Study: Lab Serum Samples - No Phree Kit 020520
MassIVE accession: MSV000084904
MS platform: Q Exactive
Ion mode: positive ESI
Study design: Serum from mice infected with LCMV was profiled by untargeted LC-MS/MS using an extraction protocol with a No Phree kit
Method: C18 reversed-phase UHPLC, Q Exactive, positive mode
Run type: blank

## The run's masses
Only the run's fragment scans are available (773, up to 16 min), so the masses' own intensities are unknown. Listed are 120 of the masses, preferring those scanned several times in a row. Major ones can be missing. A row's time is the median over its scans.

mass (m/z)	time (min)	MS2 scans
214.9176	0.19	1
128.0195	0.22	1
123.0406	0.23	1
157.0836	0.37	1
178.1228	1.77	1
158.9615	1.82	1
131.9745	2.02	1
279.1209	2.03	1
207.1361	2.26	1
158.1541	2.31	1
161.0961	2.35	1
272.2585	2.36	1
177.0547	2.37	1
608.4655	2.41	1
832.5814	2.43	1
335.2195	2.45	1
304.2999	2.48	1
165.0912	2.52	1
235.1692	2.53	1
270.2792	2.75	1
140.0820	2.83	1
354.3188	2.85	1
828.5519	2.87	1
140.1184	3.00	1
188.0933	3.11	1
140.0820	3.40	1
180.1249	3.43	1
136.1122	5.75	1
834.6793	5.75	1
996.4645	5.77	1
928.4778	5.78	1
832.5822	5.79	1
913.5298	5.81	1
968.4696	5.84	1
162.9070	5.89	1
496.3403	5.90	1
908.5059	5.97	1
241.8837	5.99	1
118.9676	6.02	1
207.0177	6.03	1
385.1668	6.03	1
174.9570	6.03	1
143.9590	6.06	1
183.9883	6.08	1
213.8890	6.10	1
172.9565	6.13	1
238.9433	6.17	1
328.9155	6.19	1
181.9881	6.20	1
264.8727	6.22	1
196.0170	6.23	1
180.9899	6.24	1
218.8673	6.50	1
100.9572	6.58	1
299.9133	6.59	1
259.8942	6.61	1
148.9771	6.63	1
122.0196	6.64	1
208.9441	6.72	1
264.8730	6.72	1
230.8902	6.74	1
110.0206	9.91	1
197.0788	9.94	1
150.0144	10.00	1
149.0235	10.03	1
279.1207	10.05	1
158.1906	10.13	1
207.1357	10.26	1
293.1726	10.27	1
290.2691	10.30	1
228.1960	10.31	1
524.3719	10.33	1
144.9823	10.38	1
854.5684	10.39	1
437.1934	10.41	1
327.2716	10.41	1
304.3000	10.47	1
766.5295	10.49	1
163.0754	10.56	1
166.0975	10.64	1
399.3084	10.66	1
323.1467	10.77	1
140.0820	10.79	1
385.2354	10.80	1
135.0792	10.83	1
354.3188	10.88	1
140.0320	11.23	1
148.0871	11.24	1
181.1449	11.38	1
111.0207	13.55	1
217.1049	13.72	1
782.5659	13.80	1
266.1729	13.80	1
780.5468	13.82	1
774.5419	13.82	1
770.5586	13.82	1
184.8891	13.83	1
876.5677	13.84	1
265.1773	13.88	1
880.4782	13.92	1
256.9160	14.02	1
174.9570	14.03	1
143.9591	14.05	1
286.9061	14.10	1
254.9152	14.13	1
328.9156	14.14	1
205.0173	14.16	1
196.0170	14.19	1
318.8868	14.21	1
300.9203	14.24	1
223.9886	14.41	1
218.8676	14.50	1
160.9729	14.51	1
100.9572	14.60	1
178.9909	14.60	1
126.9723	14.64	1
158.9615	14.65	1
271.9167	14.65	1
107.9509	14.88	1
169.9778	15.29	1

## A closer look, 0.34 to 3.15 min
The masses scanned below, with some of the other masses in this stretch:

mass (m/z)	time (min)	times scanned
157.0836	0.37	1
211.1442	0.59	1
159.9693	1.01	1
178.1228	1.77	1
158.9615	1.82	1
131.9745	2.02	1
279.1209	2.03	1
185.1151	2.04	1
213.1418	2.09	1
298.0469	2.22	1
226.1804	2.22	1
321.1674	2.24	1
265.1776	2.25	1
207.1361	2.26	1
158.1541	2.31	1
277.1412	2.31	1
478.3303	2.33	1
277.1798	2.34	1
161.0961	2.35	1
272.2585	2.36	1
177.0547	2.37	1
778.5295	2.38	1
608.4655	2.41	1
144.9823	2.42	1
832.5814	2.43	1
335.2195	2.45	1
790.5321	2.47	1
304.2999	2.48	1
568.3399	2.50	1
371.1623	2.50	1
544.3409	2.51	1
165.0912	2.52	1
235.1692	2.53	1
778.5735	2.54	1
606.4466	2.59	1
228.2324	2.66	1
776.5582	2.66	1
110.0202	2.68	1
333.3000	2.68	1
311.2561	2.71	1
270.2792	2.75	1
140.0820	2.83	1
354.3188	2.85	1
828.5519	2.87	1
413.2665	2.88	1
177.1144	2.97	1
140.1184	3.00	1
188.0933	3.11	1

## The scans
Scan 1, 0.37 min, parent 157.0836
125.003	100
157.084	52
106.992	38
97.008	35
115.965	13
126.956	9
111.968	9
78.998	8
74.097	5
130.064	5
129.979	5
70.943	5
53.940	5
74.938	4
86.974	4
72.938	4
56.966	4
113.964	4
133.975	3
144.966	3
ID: Tentative composition C6H14NaO3+. The call may need more than this one scan. Some main peaks are unassigned, so the spectrum may be mixed.

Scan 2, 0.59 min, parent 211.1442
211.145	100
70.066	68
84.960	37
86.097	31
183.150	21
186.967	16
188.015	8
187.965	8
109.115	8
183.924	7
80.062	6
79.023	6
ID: Tentatively Cyclo(proline-leucine), CC(C)CC1NC(=O)C2CCCN2C1=O or a related isomer (C11H18N2O2, [M+H]+). Estimated probability 0.56. Likely class: Carboxylic acids and derivatives.
Peaks:
  70.066 C4H8N+ (C7H11NO2 lost)
  86.097 C5H12N+ (C6H7NO2 lost)
  183.150 C10H19N2O+ (CO lost)
  211.145 C11H19N2O2+ (precursor)

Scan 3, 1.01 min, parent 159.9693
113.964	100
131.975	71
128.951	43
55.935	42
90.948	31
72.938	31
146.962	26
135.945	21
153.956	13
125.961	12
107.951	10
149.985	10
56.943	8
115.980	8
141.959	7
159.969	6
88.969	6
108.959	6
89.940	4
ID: Likely inorganic or metal-containing ion. Estimated probability 0.80.

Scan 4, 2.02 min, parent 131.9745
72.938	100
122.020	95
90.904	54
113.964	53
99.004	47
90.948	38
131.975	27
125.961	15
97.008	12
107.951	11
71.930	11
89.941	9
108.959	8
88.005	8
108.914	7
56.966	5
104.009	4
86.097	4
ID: Likely inorganic or metal-containing ion. Estimated probability 0.80.

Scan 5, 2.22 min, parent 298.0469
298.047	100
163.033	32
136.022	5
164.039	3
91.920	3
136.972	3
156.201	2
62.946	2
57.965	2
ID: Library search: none. Tentative formulas, best first: C15H12N3S2+, score 0.29.

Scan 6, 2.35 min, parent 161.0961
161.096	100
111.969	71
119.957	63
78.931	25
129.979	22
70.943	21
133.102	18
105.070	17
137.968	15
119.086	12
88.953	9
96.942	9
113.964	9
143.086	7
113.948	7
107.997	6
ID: Ion formula C11H13O+; adduct and structure open. This ion alone may not settle the call. Some main peaks are unassigned, so the spectrum may be mixed.

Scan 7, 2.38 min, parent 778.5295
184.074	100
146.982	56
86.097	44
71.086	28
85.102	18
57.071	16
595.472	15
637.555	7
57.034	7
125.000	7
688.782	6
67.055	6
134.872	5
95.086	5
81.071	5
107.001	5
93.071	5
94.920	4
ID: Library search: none. No confident formula. Fragments with one fitting formula: 95.086 C7H11+, 86.097 C5H12N+, 85.102 C6H13+, 81.071 C6H9+, 71.086 C5H11+, 67.055 C5H7+, 57.071 C4H9+.

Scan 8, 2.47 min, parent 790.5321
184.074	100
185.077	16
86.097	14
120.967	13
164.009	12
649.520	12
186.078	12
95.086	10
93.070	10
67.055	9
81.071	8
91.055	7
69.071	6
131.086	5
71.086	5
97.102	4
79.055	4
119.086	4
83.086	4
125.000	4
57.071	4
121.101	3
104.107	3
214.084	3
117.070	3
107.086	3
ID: Tentative composition C43H78NNaO8P+. Estimated probability 0.58.
Peaks:
  67.055 C5H7+
  69.071 C5H9+
  71.086 C5H11+
  79.055 C6H7+
  81.071 C6H9+
  86.097 C5H12N+
  91.055 C7H7+
  93.070 C7H9+
  95.086 C7H11+
  97.102 C7H13+
  131.086 C10H11+
  164.009 C2H8NNaO4P+
  649.520 C41H70NaO4+ (C2H8NO4P lost)

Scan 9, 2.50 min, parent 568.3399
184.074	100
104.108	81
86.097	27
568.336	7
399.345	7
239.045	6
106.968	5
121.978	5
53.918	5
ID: LPC 22:6, C30H50NO7P, [M+H]+; lysophosphatidylcholine by its class-specific fragments.
Peaks:
  86.097 C5H12N+
  104.108 C5H14NO+
  184.074 C5H15NO4P+

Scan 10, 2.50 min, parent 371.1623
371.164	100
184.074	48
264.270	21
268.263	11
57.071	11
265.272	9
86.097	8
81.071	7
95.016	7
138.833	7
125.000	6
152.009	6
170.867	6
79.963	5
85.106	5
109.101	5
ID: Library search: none. No confident formula. Fragments with one fitting formula: 86.097 C5H12N+, 81.071 C6H9+, 57.071 C4H9+.

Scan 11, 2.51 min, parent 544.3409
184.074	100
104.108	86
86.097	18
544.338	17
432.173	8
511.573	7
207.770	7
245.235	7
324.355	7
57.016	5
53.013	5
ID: Level 3: LPC 20:4 | C28H50NO7P | [M+H]+. Double-bond position and branching are not determined.
Peaks:
  86.097 C5H12N+
  104.108 C5H14NO+
  184.074 C5H15NO4P+
  544.338 C28H51NO7P+ (precursor)

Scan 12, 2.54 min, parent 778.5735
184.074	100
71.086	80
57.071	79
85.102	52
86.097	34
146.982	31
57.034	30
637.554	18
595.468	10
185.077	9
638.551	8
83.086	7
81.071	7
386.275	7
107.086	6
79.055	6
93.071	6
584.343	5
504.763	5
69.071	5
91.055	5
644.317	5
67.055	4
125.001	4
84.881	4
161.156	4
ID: Ion formula C45H81NO7P+; adduct and structure open. Estimated probability 0.91. Likely class: Glycerophospholipids.
Peaks:
  57.034 C3H5O+
  57.071 C4H9+
  67.055 C5H7+
  69.071 C5H9+
  71.086 C5H11+
  79.055 C6H7+
  81.071 C6H9+
  83.086 C6H11+
  85.102 C6H13+
  86.097 C5H12N+
  91.055 C7H7+
  93.071 C7H9+
  107.086 C8H11+
  125.001 C2H6O4P+
  184.074 C5H15NO4P+

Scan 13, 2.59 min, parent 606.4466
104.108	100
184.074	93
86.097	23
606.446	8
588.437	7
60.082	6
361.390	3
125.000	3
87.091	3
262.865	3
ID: Likely the lipid LPC 24:1 (C32H64NO7P, [M+H]+). Estimated probability 0.76.
Peaks:
  60.082 C3H10N+
  86.097 C5H12N+
  104.108 C5H14NO+
  184.074 C5H15NO4P+
  606.446 C32H65NO7P+ (precursor)

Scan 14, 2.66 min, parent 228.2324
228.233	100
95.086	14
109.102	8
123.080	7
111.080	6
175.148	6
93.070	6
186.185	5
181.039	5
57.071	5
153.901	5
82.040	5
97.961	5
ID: Ion formula C14H30NO+; adduct and structure open. Estimated probability 0.95.
Peaks:
  57.071 C4H9+ (C10H21NO lost)
  93.070 C7H9+
  95.086 C7H11+
  109.102 C8H13+
  111.080 C7H11O+
  228.233 C14H30NO+ (precursor)

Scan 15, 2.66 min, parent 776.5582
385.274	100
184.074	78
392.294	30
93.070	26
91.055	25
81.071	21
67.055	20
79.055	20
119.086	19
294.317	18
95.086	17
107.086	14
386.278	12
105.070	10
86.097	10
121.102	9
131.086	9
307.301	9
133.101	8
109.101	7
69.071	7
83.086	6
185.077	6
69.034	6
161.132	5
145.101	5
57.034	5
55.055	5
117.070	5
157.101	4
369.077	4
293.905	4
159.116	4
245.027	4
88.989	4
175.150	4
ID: Ion formula C45H79NO7P+; adduct and structure open. Estimated probability 1.00. Likely class: Glycerophospholipids.
Peaks:
  55.055 C4H7+
  57.034 C3H5O+
  67.055 C5H7+
  69.034 C4H5O+
  69.071 C5H9+
  79.055 C6H7+
  81.071 C6H9+
  83.086 C6H11+
  86.097 C5H12N+
  91.055 C7H7+
  93.070 C7H9+
  95.086 C7H11+
  105.070 C8H9+
  107.086 C8H11+
  109.101 C8H13+
  117.070 C9H9+
  119.086 C9H11+
  121.102 C9H13+
  131.086 C10H11+
  133.101 C10H13+
  145.101 C11H13+
  157.101 C12H13+
  184.074 C5H15NO4P+
  294.317 C20H40N+
  307.301 C21H39O+
  385.274 C18H42O6P+
  392.294 C20H43NO4P+

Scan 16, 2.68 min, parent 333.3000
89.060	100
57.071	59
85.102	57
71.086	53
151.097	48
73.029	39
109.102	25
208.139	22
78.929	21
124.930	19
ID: Tentatively 2-[2-(2-tridecoxyethoxy)ethoxy]ethanol, CCCCCCCCCCCCCOCCOCCOCCO or a related isomer (C19H40O4, [M+H]+). Estimated probability 0.52. Likely class: Organooxygen compounds.
Ranked candidates for C19H40O4 [M+H]+:
  36% 2-[2-(2-tridecoxyethoxy)ethoxy]ethanol, CCCCCCCCCCCCCOCCOCCOCCO
  4% 2-[2-[2-(11-methyldodecoxy)ethoxy]ethoxy]ethanol, CC(C)CCCCCCCCCCOCCOCCOCCO
  60% other
Peaks:
  57.071 C4H9+
  71.086 C5H11+
  73.029 C3H5O2+
  85.102 C6H13+
  109.102 C8H13+
  151.097 C6H15O4+ (C13H26 lost)

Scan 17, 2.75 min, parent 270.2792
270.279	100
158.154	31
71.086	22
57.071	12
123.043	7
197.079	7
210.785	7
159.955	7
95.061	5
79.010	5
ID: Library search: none. No confident formula. Fragments with one fitting formula: 71.086 C5H11+.

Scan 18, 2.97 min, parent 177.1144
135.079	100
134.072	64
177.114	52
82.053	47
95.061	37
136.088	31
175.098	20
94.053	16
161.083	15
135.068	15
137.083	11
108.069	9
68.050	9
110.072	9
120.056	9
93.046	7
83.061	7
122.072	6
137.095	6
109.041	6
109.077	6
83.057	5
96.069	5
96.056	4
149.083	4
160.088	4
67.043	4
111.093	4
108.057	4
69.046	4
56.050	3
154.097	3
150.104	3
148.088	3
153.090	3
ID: Tentative composition C9H13N4+. This ion alone may not settle the call. Estimated probability 0.74.
Peaks:
  68.050 C4H6N+ (C5H7N3 lost)
  83.061 C4H7N2+ (C5H6N2 lost)
  93.046 C5H5N2+ (C4H8N2 lost)
  94.053 C5H6N2+•
  95.061 C5H7N2+ (C4H6N2 lost)
  109.077 C6H9N2+ (C3H4N2 lost)
  110.072 C5H8N3+ (C4H5N lost)
  120.056 C6H6N3+ (C3H7N lost)
  122.072 C6H8N3+ (C3H5N lost)
  134.072 C7H8N3+ (C2H5N lost)
  135.068 C6H7N4+ (C3H6 lost)
  135.079 C7H9N3+•
  136.088 C7H10N3+ (C2H3N lost)
  149.083 C7H9N4+ (C2H4 lost)
  161.083 C8H9N4+ (CH4 lost)
  177.114 C9H13N4+ (precursor)

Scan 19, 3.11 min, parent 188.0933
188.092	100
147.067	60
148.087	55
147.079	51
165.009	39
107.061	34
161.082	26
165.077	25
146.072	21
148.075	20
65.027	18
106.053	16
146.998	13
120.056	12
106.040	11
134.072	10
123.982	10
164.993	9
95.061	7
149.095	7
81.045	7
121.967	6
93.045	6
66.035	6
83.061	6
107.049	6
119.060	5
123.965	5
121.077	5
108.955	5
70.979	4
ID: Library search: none. Tentative formulas, best first: C9H10N5+, score 0.85. If C9H10N5+: fragment formulas: 161.082 C8H9N4+, 148.087 C8H10N3+, 147.067 C7H7N4+, 146.072 C8H8N3+, 134.072 C7H8N3+, 121.077 C7H9N2+, 120.056 C6H6N3+, 119.060 C7H7N2+, 107.061 C6H7N2+, 106.040 C5H4N3+, 95.061 C5H7N2+, 93.045 C5H5N2+, 83.061 C4H7N2+, 81.045 C4H5N2+, 66.035 C4H4N+. Mass differences fit HCN to 161.082.

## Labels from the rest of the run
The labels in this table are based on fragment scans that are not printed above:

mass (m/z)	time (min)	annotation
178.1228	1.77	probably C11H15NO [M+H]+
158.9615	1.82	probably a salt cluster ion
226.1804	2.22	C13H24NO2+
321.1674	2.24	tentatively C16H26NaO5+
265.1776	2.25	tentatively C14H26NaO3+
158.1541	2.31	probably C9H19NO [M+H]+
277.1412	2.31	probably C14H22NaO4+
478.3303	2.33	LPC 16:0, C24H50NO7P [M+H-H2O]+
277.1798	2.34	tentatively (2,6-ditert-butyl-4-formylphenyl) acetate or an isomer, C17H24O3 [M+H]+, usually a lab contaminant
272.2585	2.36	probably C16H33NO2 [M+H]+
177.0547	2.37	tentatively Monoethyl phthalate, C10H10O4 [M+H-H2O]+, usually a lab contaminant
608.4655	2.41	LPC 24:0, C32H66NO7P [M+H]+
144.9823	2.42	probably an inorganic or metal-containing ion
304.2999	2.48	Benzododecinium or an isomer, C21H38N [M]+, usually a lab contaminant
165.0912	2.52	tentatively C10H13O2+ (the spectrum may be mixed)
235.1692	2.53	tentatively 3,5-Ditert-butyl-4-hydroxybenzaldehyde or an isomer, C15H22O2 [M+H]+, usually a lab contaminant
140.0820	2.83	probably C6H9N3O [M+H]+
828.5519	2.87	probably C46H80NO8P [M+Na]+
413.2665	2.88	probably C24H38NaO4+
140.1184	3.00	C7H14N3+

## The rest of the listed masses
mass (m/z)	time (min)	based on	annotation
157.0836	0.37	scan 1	tentatively C6H14NaO3+ (the spectrum may be mixed)
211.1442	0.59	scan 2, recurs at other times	tentatively Cyclo(proline-leucine) or an isomer, C11H18N2O2 [M+H]+ (perhaps background, or a peak's tail)
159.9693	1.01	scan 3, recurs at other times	probably an inorganic or metal-containing ion (perhaps background, or a peak's tail)
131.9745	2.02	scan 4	probably an inorganic or metal-containing ion
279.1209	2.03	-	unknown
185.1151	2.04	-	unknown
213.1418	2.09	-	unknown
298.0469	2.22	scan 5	unknown
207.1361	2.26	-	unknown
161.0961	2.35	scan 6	probably C11H13O+ (the spectrum may be mixed)
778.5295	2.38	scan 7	unknown
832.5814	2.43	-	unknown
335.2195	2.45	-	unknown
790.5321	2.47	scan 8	tentatively C43H78NNaO8P+
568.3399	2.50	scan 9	LPC 22:6, C30H50NO7P [M+H]+
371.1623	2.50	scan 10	unknown
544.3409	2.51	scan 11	LPC 20:4, C28H50NO7P [M+H]+
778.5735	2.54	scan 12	C45H81NO7P+
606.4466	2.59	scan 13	likely LPC 24:1, C32H64NO7P [M+H]+
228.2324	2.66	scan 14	C14H30NO+
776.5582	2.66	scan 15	C45H79NO7P+
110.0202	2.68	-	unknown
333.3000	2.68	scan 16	tentatively 2-[2-(2-tridecoxyethoxy)ethoxy]ethanol or an isomer, C19H40O4 [M+H]+, usually a lab contaminant
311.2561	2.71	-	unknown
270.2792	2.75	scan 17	unknown
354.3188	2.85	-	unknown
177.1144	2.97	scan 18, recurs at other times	tentatively C9H13N4+ (perhaps background, or a peak's tail)
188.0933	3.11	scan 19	unknown